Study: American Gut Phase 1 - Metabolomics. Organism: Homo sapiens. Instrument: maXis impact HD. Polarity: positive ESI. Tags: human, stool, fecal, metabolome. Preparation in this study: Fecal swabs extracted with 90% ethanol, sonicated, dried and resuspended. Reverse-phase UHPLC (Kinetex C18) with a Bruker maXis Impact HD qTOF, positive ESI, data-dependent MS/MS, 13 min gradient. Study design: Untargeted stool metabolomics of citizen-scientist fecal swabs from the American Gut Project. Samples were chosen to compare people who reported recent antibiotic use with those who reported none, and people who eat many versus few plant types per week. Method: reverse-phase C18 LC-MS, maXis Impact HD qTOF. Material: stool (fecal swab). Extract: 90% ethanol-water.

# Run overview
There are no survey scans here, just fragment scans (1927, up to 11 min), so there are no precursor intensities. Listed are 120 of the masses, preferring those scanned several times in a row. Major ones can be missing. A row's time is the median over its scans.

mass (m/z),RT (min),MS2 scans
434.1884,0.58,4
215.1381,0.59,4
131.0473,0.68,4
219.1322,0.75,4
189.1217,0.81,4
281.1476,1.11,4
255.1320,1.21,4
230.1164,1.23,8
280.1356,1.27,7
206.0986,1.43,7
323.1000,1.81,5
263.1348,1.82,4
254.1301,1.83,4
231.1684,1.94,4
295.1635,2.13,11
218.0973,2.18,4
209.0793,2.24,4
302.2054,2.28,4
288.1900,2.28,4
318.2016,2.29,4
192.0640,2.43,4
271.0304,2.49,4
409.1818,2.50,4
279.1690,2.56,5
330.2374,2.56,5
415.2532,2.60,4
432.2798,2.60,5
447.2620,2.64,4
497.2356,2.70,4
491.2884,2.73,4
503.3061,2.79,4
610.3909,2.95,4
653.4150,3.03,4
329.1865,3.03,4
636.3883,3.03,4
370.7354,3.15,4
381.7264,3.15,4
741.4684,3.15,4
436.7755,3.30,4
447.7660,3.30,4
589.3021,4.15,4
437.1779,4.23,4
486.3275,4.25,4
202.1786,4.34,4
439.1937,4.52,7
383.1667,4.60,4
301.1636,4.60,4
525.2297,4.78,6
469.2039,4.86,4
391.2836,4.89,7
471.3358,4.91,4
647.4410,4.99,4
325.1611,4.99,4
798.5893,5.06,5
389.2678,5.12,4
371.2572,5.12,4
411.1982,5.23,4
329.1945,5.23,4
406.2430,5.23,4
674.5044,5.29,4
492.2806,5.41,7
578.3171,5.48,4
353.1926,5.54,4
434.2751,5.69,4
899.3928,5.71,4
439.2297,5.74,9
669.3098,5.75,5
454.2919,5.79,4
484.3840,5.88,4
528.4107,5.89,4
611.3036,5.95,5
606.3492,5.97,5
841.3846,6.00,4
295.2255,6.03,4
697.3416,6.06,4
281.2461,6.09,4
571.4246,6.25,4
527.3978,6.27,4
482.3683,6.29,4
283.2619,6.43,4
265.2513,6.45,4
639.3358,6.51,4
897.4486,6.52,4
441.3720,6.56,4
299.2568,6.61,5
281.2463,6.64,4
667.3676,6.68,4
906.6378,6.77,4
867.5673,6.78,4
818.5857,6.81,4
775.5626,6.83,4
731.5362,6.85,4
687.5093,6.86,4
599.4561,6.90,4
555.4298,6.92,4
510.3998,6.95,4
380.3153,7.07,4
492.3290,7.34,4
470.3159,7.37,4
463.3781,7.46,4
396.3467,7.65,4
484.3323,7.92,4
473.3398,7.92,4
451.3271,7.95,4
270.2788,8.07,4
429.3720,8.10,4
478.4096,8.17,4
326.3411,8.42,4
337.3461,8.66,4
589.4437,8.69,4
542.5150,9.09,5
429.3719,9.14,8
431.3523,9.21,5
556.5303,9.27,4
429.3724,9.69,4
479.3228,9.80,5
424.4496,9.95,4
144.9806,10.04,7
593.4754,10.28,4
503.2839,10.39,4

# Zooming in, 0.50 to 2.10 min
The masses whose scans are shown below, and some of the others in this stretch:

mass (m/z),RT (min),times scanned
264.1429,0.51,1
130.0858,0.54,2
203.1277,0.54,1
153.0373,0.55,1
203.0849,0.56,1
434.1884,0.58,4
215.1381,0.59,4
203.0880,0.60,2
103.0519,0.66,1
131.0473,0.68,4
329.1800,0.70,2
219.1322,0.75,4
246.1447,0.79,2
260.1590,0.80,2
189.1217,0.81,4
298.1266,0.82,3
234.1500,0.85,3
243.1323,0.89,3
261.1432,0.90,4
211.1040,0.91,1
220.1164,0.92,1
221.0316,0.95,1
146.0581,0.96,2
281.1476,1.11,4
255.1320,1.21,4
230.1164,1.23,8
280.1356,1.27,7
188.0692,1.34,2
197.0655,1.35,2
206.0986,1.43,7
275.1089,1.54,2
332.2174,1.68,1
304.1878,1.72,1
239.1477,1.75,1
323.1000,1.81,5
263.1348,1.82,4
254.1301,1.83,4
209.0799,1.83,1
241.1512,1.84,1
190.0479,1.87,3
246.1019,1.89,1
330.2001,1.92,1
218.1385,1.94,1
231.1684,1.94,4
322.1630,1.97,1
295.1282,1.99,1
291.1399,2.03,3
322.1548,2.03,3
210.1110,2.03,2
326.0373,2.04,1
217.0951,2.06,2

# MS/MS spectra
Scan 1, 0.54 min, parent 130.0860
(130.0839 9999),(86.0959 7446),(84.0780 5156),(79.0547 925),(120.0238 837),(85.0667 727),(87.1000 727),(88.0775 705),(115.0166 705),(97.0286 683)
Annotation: Likely formula C6H11NO2 ([M+H]+, ion C6H12NO2+). This scan alone may not settle the call.
Annotated peaks: 130.0839 C6H12NO2+ precursor; 86.0959 C5H12N+ (CO2 lost)

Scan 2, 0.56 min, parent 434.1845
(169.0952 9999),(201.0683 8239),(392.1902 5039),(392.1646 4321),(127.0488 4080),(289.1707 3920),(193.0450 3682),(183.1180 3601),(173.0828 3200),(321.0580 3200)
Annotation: By mass alone: 127.0488 C5H7N2O2+.

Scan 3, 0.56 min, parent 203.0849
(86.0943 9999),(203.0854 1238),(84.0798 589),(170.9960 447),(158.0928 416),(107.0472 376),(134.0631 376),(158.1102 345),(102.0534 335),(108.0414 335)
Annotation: Best ion formula, uncertain: C8H15N2O2S+. This ion alone may not settle the call. Much of the strong signal is not assigned to this ion.

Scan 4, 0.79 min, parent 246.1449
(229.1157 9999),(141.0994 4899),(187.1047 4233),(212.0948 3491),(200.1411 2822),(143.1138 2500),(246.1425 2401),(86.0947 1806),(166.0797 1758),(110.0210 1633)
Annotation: Likely Asparaginyl-Isoleucine, CCC(C)C(NC(=O)C(N)CC(N)=O)C(=O)O or a close isomer (C10H19N3O4, [M+H]+).

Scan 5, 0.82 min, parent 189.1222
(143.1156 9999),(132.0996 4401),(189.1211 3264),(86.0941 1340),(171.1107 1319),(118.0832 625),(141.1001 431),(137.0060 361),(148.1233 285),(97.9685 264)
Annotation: Likely formula C8H16N2O3 ([M+H]+, ion C8H17N2O3+). This scan alone may not settle the call.
Annotated peaks: 189.1211 C8H17N2O3+ precursor; 171.1107 C8H15N2O2+ (H2O lost); 143.1156 C7H15N2O+ (CH2O2 lost); 141.1001 C7H13N2O+ (CH4O2 lost)

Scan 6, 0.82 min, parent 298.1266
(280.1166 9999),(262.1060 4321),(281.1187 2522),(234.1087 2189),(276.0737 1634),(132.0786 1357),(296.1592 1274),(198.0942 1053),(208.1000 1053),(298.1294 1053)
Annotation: Likely formula C14H19NO6 ([M+H]+, ion C14H20NO6+). This scan alone may not settle the call.
Possible structures for C14H19NO6 [M+H]+ (probability): O=C(O)C(Cc1ccccc1)NCC1(O)OCC(O)C1O: 0.18; O=C(O)C(Cc1ccccc1)NCC(=O)C(O)C(O)CO: 0.08; none of these: 0.74
Annotated peaks: 298.1294 C14H20NO6+ precursor; 280.1166 C14H18NO5+ (H2O lost); 262.1060 C14H16NO4+ (2 H2O lost); 198.0942 C6H16NO6+; 132.0786 C9H10N+

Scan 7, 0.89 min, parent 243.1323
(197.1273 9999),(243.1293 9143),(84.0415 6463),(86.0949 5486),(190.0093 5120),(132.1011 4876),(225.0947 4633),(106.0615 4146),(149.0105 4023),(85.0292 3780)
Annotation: Best ion formula, uncertain: C11H19N2O4+. This scan alone may not settle the call.

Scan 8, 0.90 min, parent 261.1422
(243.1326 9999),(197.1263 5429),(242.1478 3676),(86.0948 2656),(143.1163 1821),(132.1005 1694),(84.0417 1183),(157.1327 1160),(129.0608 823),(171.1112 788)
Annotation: By mass alone: 157.1327 C8H17N2O+, 86.0948 C5H12N+. Commonly read as 86.0948 (leucine or isoleucine immonium), though other structures fit.

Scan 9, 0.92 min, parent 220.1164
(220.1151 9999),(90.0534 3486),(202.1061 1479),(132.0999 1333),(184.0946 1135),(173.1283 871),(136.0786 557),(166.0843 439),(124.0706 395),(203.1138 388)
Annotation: Ion formula C9H18NO5+; adduct and structure open. This scan alone may not settle the call.
Possible structures for C9H17NO5 [M+H]+ (probability): pantothenic acid, CC(C)(CO)C(O)C(=O)NCCC(=O)O: 0.32; none of these: 0.68
Annotated peaks: 220.1151 C9H18NO5+ precursor; 202.1061 C9H16NO4+ (H2O lost); 184.0946 C9H14NO3+ (2 H2O lost); 166.0843 C9H12NO2+ (3 H2O lost); 132.0999 C6H14NO2+ (C3H4O3 lost); 90.0534 C3H8NO2+

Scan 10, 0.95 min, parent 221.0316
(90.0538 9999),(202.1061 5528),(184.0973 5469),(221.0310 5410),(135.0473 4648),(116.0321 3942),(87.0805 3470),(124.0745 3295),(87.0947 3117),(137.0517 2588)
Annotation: By mass alone: 90.0538 C3H8NO2+.

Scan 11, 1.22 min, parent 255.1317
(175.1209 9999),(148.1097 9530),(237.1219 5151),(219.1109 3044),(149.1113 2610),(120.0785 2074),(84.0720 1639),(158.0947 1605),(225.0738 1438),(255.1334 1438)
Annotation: Best ion formula, uncertain: C10H20N2NaO4+. The call may need more than this one scan.

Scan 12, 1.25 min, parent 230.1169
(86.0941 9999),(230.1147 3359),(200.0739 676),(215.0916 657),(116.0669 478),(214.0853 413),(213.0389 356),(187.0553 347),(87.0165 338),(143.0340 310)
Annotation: Best ion formula, uncertain: C14H16NO2+. This scan alone may not settle the call. Much of the strong signal is not assigned to this ion.

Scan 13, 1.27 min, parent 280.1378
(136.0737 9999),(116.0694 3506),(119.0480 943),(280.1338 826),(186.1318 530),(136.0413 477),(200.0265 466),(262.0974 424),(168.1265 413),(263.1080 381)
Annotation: Best ion formula, uncertain: C15H22NO2S+. This scan alone may not settle the call.
Annotated peaks: 280.1338 C15H22NO2S+ precursor; 136.0737 C8H10NO+; 136.0413 C4H10NO2S+; 119.0480 C8H7O+; 116.0694 C5H10NO2+

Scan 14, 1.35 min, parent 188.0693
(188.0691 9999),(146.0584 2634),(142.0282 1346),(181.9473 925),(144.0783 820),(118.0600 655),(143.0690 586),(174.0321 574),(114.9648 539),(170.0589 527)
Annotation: Best ion formula, uncertain: C11H10NO2+. This scan alone may not settle the call.

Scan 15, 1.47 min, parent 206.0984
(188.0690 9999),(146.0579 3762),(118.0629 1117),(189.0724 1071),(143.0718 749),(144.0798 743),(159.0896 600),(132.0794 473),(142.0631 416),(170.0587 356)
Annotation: By mass alone: 144.0798 C10H10N+.

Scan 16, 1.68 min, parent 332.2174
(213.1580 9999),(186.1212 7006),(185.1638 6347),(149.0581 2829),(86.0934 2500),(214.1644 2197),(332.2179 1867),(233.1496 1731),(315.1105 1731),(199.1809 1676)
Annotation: Best ion formula, uncertain: C15H30N3O5+.
Possible structures for C15H29N3O5 [M+H]+ (probability): Leu-Val-Thr, CC(C)CC(N)C(=O)NC(C(=O)NC(C(=O)O)C(C)O)C(C)C: 0.15; Val-Leu-Thr, CC(C)CC(NC(=O)C(N)C(C)C)C(=O)NC(C(=O)O)C(C)O: 0.04; Ile-Leu-Ser, CCC(C)C(N)C(=O)NC(CC(C)C)C(=O)NC(CO)C(=O)O: 0.04; none of these: 0.77
Annotated peaks: 332.2179 C15H30N3O5+ precursor; 233.1496 C13H19N3O+•; 213.1580 C11H21N2O2+; 186.1212 C8H16N3O2+; 185.1638 C10H21N2O+; 149.0581 C9H9O2+

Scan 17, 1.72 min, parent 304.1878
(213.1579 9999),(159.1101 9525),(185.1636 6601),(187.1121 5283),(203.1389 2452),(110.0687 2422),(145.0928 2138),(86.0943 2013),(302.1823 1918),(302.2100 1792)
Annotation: No confident match or formula.

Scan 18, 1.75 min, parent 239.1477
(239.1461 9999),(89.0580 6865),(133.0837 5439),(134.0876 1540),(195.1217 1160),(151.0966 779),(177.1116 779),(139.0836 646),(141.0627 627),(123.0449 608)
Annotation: [M+H]+ of C10H22O6, probably pentaethylene glycol, OCCOCCOCCOCCOCCO. Class: Organooxygen compounds. This scan alone may not settle the call.
Possible structures for C10H22O6 [M+H]+ (probability): pentaethylene glycol, OCCOCCOCCOCCOCCO: 0.86; none of these: 0.14
Annotated peaks: 239.1461 C10H23O6+ precursor; 195.1217 C8H19O5+ (C2H4O lost); 177.1116 C8H17O4+ (piece *CCOCCOCCOCCO); 89.0580 C4H9O2+ (piece *CCOCCO)

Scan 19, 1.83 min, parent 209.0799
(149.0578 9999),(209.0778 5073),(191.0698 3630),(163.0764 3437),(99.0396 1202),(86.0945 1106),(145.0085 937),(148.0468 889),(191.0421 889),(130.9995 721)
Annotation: Neutral losses: C2H4O2 to 149.0578.

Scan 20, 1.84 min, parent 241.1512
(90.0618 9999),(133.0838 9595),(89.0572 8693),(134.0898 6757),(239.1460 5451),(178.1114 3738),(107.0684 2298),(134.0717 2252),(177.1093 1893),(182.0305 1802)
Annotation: By mass alone: 107.0684 C4H11O3+.

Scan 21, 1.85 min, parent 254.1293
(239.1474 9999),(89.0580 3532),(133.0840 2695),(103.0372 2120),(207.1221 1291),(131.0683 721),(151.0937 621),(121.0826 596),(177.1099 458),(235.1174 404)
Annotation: No confident match or formula.

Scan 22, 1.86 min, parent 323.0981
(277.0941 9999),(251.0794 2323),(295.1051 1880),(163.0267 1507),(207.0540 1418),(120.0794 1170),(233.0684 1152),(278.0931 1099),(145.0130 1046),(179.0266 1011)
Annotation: Best ion formula, uncertain: C11H20N2O7P+. This scan alone may not settle the call.

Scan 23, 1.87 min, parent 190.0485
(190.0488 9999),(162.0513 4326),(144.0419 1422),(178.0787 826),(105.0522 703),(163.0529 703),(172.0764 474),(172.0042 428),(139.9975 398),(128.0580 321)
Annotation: Ion formula C10H8NO3+; adduct and structure open. This scan alone may not settle the call.

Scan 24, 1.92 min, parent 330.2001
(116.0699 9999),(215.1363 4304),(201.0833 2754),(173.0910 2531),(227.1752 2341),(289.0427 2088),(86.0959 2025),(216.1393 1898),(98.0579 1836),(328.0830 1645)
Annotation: By mass alone: 116.0699 C5H10NO2+, 86.0959 C5H12N+. Commonly read as 86.0959 (leucine or isoleucine immonium), though other structures fit.

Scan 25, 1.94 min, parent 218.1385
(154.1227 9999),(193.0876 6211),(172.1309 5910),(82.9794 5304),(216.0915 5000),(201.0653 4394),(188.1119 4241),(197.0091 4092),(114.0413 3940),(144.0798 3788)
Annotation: Best ion formula, uncertain: C10H20NO4+.

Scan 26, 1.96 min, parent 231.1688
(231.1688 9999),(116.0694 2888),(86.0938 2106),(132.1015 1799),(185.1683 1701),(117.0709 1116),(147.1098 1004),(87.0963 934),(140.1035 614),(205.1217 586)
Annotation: Best ion formula, uncertain: C11H23N2O3+. This scan alone may not settle the call.

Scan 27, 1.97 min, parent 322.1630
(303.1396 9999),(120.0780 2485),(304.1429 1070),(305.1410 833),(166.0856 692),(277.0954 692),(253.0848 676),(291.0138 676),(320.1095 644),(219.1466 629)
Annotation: By mass alone: 166.0856 C9H12NO2+.

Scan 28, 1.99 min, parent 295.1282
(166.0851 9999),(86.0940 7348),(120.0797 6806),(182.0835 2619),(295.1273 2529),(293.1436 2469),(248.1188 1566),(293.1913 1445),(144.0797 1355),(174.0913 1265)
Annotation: [M+H]+ of C14H18N2O5; best candidate, uncertain: Glutamylphenylalanine, NC(CCC(=O)NC(Cc1ccccc1)C(=O)O)C(=O)O.

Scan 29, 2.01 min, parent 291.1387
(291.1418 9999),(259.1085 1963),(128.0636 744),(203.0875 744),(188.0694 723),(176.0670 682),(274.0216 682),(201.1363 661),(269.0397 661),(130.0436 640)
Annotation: Unassigned.

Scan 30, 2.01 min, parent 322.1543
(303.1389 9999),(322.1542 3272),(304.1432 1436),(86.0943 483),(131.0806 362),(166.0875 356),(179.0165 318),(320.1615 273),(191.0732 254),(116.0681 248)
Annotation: Best ion formula, uncertain: C19H20N3O2+. This scan alone may not settle the call.

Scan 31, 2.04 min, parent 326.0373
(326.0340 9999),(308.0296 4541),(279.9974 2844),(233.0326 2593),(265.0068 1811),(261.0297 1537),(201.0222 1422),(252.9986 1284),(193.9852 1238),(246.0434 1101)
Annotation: Best ion formula, uncertain: C11H12N5O3S2+.

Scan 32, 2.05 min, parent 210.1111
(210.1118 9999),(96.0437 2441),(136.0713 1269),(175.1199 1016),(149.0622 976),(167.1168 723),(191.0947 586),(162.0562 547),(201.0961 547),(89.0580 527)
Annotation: Best ion formula, uncertain: C11H16NO3+. This scan alone may not settle the call.

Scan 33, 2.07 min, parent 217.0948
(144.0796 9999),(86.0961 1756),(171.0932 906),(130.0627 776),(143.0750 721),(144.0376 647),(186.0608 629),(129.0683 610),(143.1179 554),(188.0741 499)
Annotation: Best ion formula, uncertain: C10H14N2NaO2+.
Annotated peaks: 144.0796 C10H10N+; 129.0683 C10H9+; 86.0961 C5H12N+

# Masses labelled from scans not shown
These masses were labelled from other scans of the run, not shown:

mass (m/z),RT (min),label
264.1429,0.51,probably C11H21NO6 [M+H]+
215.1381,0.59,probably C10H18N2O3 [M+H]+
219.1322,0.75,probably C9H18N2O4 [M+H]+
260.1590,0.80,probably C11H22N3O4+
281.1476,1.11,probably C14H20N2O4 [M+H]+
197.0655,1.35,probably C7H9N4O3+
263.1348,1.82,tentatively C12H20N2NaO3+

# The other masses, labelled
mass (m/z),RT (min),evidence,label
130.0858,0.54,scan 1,probably C6H11NO2 [M+H]+
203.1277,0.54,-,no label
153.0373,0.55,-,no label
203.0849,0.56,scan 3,tentatively C8H15N2O2S+ (the spectrum may be mixed)
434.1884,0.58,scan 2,no label
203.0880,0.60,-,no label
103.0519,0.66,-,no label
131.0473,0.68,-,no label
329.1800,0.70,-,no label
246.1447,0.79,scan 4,"likely Asparaginyl-Isoleucine or an isomer, C10H19N3O4 [M+H]+"
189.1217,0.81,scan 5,probably C8H16N2O3 [M+H]+
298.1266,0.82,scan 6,probably C14H19NO6 [M+H]+
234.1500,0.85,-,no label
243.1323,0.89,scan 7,tentatively C11H19N2O4+
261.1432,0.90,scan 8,no label
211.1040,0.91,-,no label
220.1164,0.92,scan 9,probably C9H18NO5+
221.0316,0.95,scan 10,no label
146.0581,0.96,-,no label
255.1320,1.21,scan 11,tentatively C10H20N2NaO4+
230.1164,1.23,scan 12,tentatively C14H16NO2+ (the spectrum may be mixed)
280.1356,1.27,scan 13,tentatively C15H22NO2S+
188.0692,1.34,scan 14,tentatively C11H10NO2+
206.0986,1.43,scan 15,no label
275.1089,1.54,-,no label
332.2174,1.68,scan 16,tentatively C15H30N3O5+
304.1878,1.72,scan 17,no label
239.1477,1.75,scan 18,"likely pentaethylene glycol, C10H22O6 [M+H]+, usually a lab contaminant"
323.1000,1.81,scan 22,tentatively C11H20N2O7P+
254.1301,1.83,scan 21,no label
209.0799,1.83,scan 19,no label
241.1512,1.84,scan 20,no label
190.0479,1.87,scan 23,probably C10H8NO3+
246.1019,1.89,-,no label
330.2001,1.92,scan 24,no label
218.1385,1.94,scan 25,tentatively C10H20NO4+
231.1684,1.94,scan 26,tentatively C11H23N2O3+
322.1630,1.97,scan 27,no label
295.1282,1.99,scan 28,"tentatively Glutamylphenylalanine, C14H18N2O5 [M+H]+"
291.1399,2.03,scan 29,no label
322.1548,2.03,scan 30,tentatively C19H20N3O2+
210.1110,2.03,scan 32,tentatively C11H16NO3+
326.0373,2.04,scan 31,tentatively C11H12N5O3S2+
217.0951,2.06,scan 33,tentatively C10H14N2NaO2+